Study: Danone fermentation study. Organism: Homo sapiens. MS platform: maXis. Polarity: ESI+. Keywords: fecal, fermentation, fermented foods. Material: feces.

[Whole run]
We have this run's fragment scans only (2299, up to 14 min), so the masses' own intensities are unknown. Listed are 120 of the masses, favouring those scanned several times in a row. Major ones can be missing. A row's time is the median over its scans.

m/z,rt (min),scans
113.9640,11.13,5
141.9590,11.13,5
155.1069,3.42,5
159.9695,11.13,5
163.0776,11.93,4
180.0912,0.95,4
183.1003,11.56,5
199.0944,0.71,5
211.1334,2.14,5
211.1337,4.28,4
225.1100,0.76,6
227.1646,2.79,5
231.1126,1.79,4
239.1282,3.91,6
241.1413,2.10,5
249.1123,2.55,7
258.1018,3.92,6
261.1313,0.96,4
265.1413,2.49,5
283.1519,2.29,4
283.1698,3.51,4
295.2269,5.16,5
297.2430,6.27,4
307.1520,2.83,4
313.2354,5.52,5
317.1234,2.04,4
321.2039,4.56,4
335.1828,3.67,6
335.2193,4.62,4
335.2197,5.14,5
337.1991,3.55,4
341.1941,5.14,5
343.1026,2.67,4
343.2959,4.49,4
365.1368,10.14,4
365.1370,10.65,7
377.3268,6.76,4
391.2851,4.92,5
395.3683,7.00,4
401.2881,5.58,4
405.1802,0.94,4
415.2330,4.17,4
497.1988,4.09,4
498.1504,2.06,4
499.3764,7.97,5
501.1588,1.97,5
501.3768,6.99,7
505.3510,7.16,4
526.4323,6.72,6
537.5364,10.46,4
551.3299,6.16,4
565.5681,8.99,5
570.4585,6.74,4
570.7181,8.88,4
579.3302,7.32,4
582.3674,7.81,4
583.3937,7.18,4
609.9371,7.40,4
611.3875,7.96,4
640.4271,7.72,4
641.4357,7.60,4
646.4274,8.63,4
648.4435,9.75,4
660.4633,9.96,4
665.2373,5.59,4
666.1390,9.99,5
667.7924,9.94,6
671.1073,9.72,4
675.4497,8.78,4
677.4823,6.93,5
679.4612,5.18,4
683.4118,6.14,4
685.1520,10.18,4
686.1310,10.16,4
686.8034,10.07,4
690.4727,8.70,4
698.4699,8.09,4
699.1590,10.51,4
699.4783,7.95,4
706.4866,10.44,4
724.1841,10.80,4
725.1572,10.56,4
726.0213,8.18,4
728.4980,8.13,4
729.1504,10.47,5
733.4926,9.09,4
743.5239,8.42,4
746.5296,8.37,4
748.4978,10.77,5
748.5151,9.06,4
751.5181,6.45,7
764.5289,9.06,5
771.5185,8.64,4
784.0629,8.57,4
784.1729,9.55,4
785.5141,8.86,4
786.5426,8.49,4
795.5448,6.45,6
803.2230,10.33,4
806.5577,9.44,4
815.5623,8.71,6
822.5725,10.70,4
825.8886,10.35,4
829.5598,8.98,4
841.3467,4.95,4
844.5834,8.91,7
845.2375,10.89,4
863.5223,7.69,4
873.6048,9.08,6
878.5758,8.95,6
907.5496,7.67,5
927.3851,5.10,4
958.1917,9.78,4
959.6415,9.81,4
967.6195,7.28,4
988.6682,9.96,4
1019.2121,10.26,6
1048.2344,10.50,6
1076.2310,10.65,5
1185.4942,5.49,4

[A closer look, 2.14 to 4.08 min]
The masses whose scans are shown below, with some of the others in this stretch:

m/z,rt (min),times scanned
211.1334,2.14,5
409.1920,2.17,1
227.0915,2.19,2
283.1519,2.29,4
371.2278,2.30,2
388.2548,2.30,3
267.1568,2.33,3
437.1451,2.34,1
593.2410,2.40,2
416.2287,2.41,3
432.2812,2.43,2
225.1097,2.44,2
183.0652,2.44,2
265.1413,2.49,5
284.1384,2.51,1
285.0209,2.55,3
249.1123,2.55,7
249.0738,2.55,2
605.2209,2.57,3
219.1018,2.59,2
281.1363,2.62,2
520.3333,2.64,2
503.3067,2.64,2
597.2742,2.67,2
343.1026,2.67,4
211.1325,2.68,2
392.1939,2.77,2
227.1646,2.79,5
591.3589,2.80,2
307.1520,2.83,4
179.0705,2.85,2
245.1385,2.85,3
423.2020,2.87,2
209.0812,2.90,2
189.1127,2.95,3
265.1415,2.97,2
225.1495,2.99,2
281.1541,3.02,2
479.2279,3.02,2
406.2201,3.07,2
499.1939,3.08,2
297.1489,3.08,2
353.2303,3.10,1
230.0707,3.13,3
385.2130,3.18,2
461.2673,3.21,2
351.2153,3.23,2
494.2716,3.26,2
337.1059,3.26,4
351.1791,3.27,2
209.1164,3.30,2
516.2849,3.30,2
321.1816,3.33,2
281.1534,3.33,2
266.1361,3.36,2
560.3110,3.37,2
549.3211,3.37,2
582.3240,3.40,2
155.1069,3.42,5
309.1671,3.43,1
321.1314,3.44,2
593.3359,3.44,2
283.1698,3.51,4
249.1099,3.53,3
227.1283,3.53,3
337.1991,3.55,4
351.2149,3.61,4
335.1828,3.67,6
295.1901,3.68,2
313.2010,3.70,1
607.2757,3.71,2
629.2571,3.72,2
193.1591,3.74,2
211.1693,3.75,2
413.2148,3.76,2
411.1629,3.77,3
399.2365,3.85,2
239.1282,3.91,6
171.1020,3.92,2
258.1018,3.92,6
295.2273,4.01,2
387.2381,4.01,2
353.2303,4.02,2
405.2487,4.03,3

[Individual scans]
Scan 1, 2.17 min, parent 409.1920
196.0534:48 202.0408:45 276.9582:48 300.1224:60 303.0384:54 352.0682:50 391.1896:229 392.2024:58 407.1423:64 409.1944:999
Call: Unknown.

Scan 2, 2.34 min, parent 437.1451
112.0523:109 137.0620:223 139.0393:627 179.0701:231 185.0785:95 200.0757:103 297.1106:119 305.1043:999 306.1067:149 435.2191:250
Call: Precursor loses C5H8O4 to 305.1043. C21H25O10+; most likely C21H24O10 as [M+H]+. No structure assigned.

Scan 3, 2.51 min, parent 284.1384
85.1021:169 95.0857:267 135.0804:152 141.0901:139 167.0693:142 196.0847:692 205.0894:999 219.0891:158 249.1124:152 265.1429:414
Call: By mass alone: 135.0804 C9H11O+, 95.0857 C7H11+.

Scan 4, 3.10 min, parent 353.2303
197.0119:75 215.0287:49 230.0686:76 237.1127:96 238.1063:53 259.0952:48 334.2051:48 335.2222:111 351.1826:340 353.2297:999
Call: Tentative composition C20H33O5+. This spectrum alone may not be enough to confirm it.

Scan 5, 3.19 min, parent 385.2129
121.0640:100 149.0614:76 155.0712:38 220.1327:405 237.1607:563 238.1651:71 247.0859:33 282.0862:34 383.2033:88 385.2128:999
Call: Tentative composition C22H29N2O4+. This scan alone may not settle the call.

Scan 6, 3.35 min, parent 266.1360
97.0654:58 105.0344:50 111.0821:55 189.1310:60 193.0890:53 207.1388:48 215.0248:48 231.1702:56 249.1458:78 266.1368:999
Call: Tentative composition C12H21NNaO4+. Another ion of the same compound would help confirm this.

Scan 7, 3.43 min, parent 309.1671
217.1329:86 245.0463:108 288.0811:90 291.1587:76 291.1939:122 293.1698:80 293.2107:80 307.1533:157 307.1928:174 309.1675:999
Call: Unknown.

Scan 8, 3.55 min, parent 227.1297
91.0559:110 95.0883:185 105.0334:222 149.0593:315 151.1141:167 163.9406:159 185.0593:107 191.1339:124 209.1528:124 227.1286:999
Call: Precursor loses C5H8O4 to 95.0883.

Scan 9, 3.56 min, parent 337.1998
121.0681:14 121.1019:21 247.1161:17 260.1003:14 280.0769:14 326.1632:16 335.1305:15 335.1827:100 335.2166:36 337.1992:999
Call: Tentative composition C15H25N6O3+. This scan alone may not settle the call.

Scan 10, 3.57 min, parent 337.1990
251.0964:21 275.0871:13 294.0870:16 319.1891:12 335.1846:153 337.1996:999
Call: Tentative composition C15H25N6O3+. This scan alone may not settle the call.

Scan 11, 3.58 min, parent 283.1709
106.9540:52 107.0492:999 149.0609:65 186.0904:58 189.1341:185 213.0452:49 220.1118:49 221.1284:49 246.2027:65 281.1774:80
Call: Tentative composition C19H23O2+. This scan alone may not settle the call.

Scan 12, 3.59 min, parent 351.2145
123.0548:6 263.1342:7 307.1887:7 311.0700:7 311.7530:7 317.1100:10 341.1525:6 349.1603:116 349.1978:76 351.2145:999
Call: Tentative composition C20H31O5+. This scan alone may not settle the call.

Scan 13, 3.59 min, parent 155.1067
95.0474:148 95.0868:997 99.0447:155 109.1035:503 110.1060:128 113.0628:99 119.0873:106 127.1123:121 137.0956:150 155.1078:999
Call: Precursor loses H2O to 137.0956, CO to 127.1123, C4H8 to 99.0447. The ion is C9H15O2+. This scan alone may not settle the call.

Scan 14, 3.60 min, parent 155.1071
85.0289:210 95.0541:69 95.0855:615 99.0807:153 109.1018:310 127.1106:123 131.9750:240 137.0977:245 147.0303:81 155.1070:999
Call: Precursor loses CH2O2 to 109.1018, C2H4O2 to 95.0855. C9H15O2+; most likely C9H14O2 as [M+H]+. No structure assigned. This scan alone may not settle the call.

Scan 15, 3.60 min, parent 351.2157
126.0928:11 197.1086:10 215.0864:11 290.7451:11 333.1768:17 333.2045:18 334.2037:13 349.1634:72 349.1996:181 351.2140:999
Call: Tentative composition C20H31O5+. This scan alone may not settle the call.

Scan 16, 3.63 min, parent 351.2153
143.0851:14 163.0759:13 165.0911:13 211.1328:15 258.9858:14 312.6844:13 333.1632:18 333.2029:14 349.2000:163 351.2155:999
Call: Tentative composition C18H32NaO5+. This scan alone may not settle the call.

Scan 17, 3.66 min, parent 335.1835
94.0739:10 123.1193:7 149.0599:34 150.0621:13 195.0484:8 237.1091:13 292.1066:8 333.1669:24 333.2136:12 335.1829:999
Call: Tentative composition C17H28NaO5+. Another ion of the same compound would help confirm this.

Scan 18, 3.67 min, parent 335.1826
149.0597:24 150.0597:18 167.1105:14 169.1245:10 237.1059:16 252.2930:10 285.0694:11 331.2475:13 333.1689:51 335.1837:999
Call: Tentative composition C17H28NaO5+. Another ion of the same compound would help confirm this.

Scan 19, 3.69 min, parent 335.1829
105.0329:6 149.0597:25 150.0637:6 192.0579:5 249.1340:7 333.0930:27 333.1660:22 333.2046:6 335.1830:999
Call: The ion is C17H28NaO5+. Another ion of the same compound would help confirm this.

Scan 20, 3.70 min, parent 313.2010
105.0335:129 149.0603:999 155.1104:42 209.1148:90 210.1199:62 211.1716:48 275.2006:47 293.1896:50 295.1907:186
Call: Precursor loses H2O to 295.1907. [M+H]+ of C17H28O5; best candidate, uncertain: Arteether, CCOC1OC2OC3(C)CCC4C(C)CCC(C1C)C24OO3. This scan alone may not settle the call.
Ranked candidates for C17H28O5 [M+H]+: 0.54 Arteether, CCOC1OC2OC3(C)CCC4C(C)CCC(C1C)C24OO3; 0.04 CC1CCC2C(C)C(CCO)OC3OC4(C)CCC1C32OO4; 0.42 something else

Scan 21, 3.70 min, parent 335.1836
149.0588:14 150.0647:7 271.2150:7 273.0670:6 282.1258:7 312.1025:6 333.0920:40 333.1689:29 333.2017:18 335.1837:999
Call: Comes out with scan 20, and together they fit one molecule, C17H28O5, as [M+H]+ there and [M+Na]+ here. So this ion is probably C17H28NaO5+.

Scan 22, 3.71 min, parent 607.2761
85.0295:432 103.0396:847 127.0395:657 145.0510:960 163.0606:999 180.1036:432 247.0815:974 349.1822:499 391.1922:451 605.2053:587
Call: The ion is C31H43O12+. This scan alone may not settle the call.

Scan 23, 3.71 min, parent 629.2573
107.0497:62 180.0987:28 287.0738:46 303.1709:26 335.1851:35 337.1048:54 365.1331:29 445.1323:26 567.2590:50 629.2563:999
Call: C31H42NaO12+; most likely C31H42O12 as [M+Na]+. No structure assigned. Another ion of the same compound would help confirm this.

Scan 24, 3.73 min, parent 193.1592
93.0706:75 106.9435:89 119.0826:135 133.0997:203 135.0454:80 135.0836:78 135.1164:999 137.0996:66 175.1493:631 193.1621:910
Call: Precursor loses H2O to 175.1493. By mass alone: 135.1164 C10H15+, 93.0706 C7H9+.

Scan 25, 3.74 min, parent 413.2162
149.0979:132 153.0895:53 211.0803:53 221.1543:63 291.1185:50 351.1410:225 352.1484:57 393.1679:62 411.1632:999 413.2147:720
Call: Tentative composition C19H34NaO8+. Another ion of the same compound would help confirm this. Much of the strong signal is not assigned to this ion.

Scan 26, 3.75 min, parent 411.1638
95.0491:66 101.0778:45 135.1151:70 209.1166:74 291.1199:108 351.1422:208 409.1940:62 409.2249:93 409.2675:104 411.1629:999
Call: Precursor loses C2H4O2 to 351.1422.

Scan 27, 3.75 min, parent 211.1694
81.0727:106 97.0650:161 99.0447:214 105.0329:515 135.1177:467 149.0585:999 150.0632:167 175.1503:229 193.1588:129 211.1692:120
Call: Precursor loses H2O to 193.1588. The ion is C13H23O2+. This scan alone may not settle the call.

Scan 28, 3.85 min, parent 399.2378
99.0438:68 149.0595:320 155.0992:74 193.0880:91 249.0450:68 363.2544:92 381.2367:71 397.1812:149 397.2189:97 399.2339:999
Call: Unassigned.

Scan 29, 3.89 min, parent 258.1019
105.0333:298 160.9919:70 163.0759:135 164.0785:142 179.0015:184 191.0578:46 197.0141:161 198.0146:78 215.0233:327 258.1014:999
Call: Reads as calcium adduct ion (CaC10H20NO4+).

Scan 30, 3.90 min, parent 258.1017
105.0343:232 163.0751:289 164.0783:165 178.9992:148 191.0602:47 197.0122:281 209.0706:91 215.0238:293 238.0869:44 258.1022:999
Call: Reads as calcium adduct ion (CaC10H20NO4+).

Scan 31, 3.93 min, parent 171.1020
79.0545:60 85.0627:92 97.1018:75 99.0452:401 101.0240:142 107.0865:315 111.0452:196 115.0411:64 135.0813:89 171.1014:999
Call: Precursor loses 2 H2O to 135.0813, CH2O2 + H2O to 107.0865, C2H2O3 to 97.1018. The ion is C9H15O3+. This scan alone may not settle the call.

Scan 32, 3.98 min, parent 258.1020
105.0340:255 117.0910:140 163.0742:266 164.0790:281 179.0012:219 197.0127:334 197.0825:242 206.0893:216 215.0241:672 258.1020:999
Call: By mass alone: 117.0910 C6H13O2+.

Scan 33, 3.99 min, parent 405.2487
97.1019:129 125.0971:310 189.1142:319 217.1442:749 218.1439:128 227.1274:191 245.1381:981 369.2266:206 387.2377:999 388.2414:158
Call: Precursor loses H2O to 387.2377, 2 H2O to 369.2266. Tentative composition C20H37O8+.

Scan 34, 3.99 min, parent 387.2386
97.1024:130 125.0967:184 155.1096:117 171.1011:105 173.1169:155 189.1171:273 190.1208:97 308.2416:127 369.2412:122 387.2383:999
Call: Tentative composition C20H35O7+. This scan alone may not settle the call.

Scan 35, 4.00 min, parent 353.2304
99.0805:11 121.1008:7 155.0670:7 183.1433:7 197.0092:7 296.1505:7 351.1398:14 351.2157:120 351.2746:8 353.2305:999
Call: Tentative composition C20H33O5+. This scan alone may not settle the call.

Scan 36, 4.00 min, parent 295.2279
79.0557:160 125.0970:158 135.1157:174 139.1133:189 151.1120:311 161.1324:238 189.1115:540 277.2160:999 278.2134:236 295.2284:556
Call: Precursor loses H2O to 277.2160. By mass alone: 161.1324 C12H17+, 151.1120 C10H15O+.

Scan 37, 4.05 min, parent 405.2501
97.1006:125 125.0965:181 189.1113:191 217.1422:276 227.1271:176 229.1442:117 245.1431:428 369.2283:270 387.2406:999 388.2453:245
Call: Precursor loses H2O to 387.2406, 2 H2O to 369.2283. Tentative composition C20H37O8+. This scan alone may not settle the call.

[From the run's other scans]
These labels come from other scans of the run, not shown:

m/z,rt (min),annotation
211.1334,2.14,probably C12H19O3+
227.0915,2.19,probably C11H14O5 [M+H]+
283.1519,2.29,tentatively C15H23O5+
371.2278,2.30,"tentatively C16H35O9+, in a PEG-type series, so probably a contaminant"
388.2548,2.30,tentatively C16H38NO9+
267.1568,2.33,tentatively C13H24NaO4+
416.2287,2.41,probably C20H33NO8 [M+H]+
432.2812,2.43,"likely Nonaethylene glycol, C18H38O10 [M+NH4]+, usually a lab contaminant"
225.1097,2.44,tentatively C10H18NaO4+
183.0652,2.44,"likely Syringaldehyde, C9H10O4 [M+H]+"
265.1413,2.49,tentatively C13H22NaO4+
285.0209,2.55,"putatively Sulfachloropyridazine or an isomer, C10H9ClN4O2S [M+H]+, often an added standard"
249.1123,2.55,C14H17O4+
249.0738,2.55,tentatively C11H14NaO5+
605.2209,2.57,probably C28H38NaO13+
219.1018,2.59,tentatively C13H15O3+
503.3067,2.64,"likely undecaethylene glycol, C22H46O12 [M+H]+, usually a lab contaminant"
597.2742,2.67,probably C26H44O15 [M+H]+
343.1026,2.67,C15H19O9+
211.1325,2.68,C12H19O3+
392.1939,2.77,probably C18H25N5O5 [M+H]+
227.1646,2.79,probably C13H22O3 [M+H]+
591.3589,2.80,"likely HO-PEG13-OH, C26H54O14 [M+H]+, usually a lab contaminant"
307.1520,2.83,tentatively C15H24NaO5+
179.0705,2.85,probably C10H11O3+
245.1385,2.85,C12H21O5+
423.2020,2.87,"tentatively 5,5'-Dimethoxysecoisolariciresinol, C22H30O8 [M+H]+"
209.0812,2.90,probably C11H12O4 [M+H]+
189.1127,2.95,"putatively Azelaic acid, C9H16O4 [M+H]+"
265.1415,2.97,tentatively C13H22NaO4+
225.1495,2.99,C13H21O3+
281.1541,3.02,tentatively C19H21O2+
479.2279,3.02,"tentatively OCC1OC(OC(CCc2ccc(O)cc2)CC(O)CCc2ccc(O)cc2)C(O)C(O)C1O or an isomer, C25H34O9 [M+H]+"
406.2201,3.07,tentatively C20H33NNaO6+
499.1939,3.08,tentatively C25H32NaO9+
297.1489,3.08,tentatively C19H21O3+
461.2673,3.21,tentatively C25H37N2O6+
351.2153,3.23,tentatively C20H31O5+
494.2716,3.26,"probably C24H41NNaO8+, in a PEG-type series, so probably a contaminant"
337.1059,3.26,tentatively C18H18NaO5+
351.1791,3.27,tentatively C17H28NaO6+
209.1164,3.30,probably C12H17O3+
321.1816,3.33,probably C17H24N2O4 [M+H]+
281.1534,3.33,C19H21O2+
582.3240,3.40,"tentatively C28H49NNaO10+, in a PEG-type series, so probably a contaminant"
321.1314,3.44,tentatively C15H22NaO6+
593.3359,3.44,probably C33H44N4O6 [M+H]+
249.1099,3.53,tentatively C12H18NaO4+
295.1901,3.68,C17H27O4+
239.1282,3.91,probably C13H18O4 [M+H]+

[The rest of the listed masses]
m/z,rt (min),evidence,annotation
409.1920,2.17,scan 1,unknown
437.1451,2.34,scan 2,probably C21H24O10 [M+H]+
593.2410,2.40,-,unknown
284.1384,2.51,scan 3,unknown
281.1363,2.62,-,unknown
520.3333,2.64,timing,"probably [M+NH4]+ of the molecule that gives 503.3067 (likely undecaethylene glycol), usually a lab contaminant"
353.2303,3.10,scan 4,tentatively C20H33O5+
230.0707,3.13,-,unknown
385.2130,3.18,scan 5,tentatively C22H29N2O4+
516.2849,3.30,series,"likely a PEG-type polymer or detergent, one of a series with steps of C2H4O"
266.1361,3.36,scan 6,tentatively C12H21NNaO4+
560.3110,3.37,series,"likely a PEG-type polymer or detergent, one of a series with steps of C2H4O"
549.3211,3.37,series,"likely a PEG-type polymer or detergent, one of a series with steps of C2H4O"
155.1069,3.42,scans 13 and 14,probably C9H14O2 [M+H]+
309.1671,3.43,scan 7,unknown
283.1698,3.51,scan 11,tentatively C19H23O2+
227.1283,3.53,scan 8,unknown
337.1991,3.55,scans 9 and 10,tentatively C15H25N6O3+
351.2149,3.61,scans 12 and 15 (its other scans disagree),tentatively C20H31O5+
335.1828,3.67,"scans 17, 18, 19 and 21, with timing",probably [M+Na]+ of the molecule that gives 313.2010 (tentatively Arteether)
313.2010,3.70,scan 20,"tentatively Arteether, C17H28O5 [M+H]+"
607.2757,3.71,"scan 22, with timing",probably [M+H]+ of the molecule that gives 629.2571 (C31H42O12)
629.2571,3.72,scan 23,probably C31H42O12 [M+Na]+
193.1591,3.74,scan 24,unknown
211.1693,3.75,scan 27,probably C13H23O2+
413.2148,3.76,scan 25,tentatively C19H34NaO8+ (the spectrum may be mixed)
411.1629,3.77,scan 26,unknown
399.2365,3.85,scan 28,unknown
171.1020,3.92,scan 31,probably C9H15O3+
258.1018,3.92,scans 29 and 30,probably a calcium adduct ion
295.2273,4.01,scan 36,unknown
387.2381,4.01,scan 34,tentatively C20H35O7+
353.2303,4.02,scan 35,tentatively C20H33O5+
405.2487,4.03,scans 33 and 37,tentatively C20H37O8+

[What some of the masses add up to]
- At 2.64 min, 2 masses probably come from one molecule, likely undecaethylene glycol (C22H46O12), usually a lab contaminant: 503.3067 [M+H]+ and 520.3333 [M+NH4]+.
- At 3.70 min, 2 masses probably come from one molecule, tentatively Arteether (C17H28O5): 313.2010 [M+H]+ and 335.1828 [M+Na]+.
- At 3.72 min, 2 masses probably come from one molecule, C31H42O12: 629.2571 [M+Na]+ and 607.2757 [M+H]+.